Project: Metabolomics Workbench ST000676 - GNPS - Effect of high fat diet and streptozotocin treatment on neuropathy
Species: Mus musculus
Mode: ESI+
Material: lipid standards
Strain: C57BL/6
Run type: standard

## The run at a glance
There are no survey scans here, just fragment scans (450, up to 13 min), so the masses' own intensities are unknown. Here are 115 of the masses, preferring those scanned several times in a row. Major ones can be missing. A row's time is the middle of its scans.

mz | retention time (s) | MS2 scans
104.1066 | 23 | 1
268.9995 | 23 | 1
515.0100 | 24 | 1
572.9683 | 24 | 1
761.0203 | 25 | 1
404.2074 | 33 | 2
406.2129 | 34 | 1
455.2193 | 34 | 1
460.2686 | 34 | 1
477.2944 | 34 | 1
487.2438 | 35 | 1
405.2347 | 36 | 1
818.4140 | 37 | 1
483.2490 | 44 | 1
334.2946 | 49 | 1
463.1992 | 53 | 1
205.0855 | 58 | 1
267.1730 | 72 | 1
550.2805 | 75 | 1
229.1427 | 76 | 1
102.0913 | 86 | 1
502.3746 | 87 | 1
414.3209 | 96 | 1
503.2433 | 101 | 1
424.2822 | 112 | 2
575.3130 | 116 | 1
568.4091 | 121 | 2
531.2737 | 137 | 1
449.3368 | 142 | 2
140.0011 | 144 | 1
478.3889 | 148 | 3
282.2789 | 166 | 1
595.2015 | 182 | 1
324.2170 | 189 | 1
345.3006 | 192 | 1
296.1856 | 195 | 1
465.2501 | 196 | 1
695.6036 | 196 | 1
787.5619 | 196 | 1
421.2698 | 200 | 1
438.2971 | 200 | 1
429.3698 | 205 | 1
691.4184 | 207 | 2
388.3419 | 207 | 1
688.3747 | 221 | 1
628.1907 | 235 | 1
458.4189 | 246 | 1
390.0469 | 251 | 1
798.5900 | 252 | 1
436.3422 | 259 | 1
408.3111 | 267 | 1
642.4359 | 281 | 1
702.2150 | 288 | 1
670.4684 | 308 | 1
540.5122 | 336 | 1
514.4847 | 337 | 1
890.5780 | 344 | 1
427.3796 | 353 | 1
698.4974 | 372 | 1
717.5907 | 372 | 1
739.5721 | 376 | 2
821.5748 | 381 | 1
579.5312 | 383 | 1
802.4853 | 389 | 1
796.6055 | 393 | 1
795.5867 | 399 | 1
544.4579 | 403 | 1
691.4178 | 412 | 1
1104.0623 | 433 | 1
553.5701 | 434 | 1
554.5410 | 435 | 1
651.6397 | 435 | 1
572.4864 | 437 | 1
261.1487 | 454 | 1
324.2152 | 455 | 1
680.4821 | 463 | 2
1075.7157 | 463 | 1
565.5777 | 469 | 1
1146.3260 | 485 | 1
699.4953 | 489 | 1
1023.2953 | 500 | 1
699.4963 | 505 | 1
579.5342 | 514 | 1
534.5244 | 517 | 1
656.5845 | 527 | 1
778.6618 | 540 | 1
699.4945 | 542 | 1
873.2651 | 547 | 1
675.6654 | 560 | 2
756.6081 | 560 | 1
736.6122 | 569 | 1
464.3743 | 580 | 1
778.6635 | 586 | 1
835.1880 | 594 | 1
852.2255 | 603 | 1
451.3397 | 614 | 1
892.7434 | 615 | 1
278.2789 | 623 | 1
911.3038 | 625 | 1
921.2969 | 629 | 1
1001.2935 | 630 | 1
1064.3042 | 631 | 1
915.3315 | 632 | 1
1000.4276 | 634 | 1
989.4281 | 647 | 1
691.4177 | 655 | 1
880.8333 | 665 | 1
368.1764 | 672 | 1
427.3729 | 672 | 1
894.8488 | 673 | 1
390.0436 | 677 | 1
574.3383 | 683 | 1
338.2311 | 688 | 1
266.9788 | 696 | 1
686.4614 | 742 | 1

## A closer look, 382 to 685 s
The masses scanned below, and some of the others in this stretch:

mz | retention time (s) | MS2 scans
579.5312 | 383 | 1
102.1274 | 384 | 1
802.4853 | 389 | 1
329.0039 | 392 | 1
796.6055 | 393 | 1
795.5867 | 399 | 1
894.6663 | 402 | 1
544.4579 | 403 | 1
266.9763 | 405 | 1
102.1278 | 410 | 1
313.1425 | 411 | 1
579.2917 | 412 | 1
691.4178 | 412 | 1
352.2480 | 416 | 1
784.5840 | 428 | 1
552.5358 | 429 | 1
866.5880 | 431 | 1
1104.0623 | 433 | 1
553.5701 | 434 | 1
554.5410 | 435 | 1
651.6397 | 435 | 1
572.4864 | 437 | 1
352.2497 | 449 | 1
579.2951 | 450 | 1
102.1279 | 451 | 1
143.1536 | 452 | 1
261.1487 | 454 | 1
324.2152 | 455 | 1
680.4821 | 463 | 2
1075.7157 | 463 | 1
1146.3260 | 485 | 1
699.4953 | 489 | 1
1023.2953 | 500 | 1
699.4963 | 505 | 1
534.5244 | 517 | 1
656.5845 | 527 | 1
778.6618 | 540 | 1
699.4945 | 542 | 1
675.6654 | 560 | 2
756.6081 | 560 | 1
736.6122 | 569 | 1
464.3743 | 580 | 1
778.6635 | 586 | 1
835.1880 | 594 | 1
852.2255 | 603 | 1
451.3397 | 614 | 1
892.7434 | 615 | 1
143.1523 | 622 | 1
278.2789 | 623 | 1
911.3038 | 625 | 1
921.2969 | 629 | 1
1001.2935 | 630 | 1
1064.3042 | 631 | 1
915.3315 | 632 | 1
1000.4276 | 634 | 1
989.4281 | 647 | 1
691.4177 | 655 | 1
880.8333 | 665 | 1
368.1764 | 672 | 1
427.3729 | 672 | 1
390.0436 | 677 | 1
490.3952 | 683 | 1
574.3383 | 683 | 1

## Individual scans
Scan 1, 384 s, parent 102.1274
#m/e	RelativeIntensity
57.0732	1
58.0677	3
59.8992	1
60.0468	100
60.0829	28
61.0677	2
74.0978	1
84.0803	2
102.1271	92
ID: Ion formula probably C6H16N+. Some main peaks are unassigned, so the spectrum may be mixed.

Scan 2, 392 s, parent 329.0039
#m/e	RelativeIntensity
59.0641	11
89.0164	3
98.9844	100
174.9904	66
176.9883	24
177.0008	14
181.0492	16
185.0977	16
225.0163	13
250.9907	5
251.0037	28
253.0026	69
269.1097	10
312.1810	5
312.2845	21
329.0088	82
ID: No formula scored well. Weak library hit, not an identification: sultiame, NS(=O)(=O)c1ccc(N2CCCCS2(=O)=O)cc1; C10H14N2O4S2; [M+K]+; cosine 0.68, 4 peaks.

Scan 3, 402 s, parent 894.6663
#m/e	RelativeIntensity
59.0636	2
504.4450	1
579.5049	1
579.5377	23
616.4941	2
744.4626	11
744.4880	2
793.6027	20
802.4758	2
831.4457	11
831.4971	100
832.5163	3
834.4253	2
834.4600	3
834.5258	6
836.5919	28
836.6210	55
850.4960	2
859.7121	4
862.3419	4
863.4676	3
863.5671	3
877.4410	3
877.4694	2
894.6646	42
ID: Ion formula probably C49H93NNaO11+. This ion alone may not settle the call.

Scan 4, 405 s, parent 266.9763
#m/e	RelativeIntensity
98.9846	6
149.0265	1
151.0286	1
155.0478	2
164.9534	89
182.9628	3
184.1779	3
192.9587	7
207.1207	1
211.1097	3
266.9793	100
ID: Likely inorganic or metal-containing ion. (p = 0.80)

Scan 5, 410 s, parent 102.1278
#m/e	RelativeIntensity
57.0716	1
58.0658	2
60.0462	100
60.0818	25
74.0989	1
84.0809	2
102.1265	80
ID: Ion formula probably C6H16N+.

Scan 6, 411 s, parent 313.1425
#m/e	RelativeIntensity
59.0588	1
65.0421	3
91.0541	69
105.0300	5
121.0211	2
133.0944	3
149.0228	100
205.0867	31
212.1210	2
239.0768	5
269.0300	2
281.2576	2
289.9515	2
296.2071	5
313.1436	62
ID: Fragments with one fitting formula: 91.0541 C7H7+. Candidate ion formulas, none certain: C14H22ClN4O2+ 0.13. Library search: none.

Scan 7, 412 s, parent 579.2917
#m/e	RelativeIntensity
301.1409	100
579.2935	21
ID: Ion formula probably C32H44NaO8+. This scan alone may not settle the call. (p = 0.79).
Annotated peaks:
- 301.1409: C16H22NaO4+
- 579.2935: C32H44NaO8+ precursor

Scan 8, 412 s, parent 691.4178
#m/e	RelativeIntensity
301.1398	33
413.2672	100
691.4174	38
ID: Ion formula probably C40H60NaO8+. (p = 0.89).
Annotated peaks:
- 301.1398: C16H22NaO4+
- 413.2672: C26H37O4+
- 691.4174: C40H60NaO8+ precursor

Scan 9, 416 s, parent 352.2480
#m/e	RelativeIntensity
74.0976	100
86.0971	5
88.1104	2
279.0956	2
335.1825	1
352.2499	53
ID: Ion formula C20H34NO4+; adduct and structure open. This scan alone may not settle the call.

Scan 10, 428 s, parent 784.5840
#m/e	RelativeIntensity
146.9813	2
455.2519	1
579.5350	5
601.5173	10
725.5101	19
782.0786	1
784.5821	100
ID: Ion formula probably C42H84NNaO8P+. (p = 0.63). Likely class: Glycerophospholipids.
Annotated peaks:
- 146.9813: C2H5NaO4P+
- 579.5350: C37H71O4+
- 725.5101: C39H75NaO8P+ (C3H9N lost)
- 784.5821: C42H84NNaO8P+ precursor

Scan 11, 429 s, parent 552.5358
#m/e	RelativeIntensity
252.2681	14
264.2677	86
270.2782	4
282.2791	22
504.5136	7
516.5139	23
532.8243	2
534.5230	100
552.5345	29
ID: [M+H]+ of Cer 18:1;O2/17:0, C35H69NO3 (rule-based lipid annotation). Double-bond positions are not determined.
Annotated peaks:
- 252.2681: C17H34N+
- 264.2677: C18H34N+
- 282.2791: C18H36NO+
- 504.5136: C34H66NO+ (CH4O2 lost)
- 516.5139: C35H66NO+ (2 H2O lost)
- 534.5230: C35H68NO2+ (H2O lost)
- 552.5345: C35H70NO3+ precursor

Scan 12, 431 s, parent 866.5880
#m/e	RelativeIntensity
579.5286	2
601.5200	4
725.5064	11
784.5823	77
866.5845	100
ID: Likely the lipid PS 40:2 (C46H86NO10P, [M+Na]+). This ion alone may not settle the call. (p = 0.80).
Annotated peaks:
- 601.5200: C39H69O4+
- 866.5845: C46H86NNaO10P+ precursor

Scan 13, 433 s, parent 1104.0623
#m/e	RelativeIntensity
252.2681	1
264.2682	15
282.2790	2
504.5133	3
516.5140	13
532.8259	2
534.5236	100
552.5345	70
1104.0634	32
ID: Comes out with scan 11, and the two masses fit one molecule, C35H69NO3, as [M+H]+ there and [2M+H]+ here. That would make the ion C70H139N2O6+.

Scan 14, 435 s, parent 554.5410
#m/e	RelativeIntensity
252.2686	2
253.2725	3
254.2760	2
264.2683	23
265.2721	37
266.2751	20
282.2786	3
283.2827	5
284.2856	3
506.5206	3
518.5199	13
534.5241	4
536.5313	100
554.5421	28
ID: Ion formula probably C35H70NO3+. The selected precursor is its M+2 isotope peak.

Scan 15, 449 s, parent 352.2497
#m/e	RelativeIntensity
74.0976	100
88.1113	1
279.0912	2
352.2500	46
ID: Ion formula C20H34NO4+; adduct and structure open. This scan alone may not settle the call.

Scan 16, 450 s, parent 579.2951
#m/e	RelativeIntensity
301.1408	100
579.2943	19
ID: Ion formula probably C32H44NaO8+. This scan alone may not settle the call. (p = 0.75).
Annotated peaks:
- 301.1408: C16H22NaO4+
- 579.2943: C32H44NaO8+ precursor

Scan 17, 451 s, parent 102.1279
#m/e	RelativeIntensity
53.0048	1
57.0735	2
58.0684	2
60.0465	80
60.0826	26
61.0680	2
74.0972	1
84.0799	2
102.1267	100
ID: Ion formula probably C6H16N+.

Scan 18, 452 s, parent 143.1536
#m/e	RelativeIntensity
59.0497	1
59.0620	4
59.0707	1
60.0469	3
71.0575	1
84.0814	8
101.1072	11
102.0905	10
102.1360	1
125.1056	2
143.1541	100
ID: Mass differences fit C3H6 to 101.1072. Fragments with one fitting formula: 101.1072 C5H13N2+. No formula scored well. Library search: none.

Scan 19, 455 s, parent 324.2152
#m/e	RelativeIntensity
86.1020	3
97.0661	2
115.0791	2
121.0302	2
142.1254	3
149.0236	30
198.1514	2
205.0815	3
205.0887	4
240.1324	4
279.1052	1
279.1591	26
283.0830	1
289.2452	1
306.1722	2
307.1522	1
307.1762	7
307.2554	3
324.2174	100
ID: C18H30NO4+; most likely C18H26O4 as [M+NH4]+. No structure assigned. This scan alone may not settle the call. (p = 0.87).
Annotated peaks:
- 149.0236: C8H5O3+
- 279.1591: C16H23O4+ (C2H7N lost)
- 324.2174: C18H30NO4+ precursor

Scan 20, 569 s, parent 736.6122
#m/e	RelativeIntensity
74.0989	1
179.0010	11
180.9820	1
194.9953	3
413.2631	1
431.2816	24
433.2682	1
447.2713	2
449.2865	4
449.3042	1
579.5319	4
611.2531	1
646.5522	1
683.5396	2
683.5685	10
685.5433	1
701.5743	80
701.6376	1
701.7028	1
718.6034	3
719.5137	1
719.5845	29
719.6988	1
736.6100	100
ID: Mass differences fit NH3 to 719.5845, H2O + NH3 to 701.5743. No formula scored well. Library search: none.

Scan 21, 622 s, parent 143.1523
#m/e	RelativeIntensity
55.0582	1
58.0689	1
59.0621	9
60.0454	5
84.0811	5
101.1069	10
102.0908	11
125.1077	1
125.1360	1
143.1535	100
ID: Fragments with one fitting formula: 101.1069 C5H13N2+. No formula scored well. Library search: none.

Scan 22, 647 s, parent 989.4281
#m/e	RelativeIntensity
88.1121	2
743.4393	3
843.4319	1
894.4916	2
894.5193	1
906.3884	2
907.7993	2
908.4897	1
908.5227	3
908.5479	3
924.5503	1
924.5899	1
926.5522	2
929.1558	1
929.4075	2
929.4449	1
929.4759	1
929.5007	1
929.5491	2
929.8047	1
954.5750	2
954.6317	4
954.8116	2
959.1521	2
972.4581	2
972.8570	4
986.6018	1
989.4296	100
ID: Mass differences fit C2H4O2 to 929.4075. Fragments with one fitting formula: 88.1121 C5H14N+. No formula scored well. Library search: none.

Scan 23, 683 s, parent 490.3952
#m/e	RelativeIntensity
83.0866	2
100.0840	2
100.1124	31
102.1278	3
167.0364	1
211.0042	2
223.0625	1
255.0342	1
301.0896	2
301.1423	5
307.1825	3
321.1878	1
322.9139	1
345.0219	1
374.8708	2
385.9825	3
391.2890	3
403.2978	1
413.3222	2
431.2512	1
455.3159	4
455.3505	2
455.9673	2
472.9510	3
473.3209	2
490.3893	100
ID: Fragments with one fitting formula: 102.1278 C6H16N+, 100.1124 C6H14N+. No formula scored well. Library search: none.

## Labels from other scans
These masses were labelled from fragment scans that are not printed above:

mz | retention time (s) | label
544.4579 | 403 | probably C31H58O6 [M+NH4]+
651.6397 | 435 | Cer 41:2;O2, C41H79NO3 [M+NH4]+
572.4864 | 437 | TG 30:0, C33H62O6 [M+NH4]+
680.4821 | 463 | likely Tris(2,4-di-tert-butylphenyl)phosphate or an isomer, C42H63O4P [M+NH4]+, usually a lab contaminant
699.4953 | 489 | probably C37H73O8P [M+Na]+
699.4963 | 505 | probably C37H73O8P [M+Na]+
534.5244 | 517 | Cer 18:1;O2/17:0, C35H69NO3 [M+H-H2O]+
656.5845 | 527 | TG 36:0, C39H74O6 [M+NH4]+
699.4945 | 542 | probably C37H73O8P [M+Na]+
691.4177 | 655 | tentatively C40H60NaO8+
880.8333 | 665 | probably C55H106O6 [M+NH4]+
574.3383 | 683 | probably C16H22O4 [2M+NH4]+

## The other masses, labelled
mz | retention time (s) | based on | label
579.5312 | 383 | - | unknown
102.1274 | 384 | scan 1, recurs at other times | tentatively C6H16N+ (the spectrum may be mixed) (perhaps background, or a peak's tail)
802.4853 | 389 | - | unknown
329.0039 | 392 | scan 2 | unknown
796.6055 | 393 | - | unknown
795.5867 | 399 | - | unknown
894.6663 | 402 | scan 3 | tentatively C49H93NNaO11+
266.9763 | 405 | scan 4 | probably an inorganic or metal-containing ion
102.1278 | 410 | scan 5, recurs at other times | tentatively C6H16N+ (perhaps background, or a peak's tail)
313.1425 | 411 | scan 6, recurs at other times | unknown (perhaps background, or a peak's tail)
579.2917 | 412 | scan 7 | tentatively C32H44NaO8+
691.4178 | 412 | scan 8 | tentatively C40H60NaO8+
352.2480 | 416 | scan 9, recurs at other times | probably C20H34NO4+ (perhaps background, or a peak's tail)
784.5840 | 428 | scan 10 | tentatively C42H84NNaO8P+
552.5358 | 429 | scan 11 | Cer 18:1;O2/17:0, C35H69NO3 [M+H]+
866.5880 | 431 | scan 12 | likely PS 40:2, C46H86NO10P [M+Na]+
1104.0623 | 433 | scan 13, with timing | probably [2M+H]+ of the molecule that gives 552.5358 (Cer 18:1;O2/17:0)
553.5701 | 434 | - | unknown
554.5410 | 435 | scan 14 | perhaps an isotope peak of C35H70NO3+
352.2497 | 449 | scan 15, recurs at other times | probably C20H34NO4+ (perhaps background, or a peak's tail)
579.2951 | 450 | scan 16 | tentatively C32H44NaO8+
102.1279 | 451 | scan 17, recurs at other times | tentatively C6H16N+ (perhaps background, or a peak's tail)
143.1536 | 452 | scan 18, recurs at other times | unknown (perhaps background, or a peak's tail)
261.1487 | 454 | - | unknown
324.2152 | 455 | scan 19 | probably C18H26O4 [M+NH4]+
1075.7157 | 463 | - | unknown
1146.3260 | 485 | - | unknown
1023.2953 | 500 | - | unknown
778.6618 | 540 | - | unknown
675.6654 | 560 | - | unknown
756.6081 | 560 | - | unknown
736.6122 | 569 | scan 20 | unknown
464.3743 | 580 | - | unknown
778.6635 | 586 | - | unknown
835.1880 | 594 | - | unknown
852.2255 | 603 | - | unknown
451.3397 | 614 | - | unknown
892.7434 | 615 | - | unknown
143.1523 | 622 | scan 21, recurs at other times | unknown (perhaps background, or a peak's tail)
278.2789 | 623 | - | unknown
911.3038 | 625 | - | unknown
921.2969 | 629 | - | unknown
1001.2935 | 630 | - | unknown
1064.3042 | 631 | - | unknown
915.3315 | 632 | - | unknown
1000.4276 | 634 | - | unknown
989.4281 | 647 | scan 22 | unknown
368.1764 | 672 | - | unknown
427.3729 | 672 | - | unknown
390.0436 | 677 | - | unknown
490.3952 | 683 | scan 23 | unknown

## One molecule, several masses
- At 429 s, 2 masses probably come from one molecule, Cer 18:1;O2/17:0 (C35H69NO3): 552.5358 [M+H]+ and 1104.0623 [2M+H]+.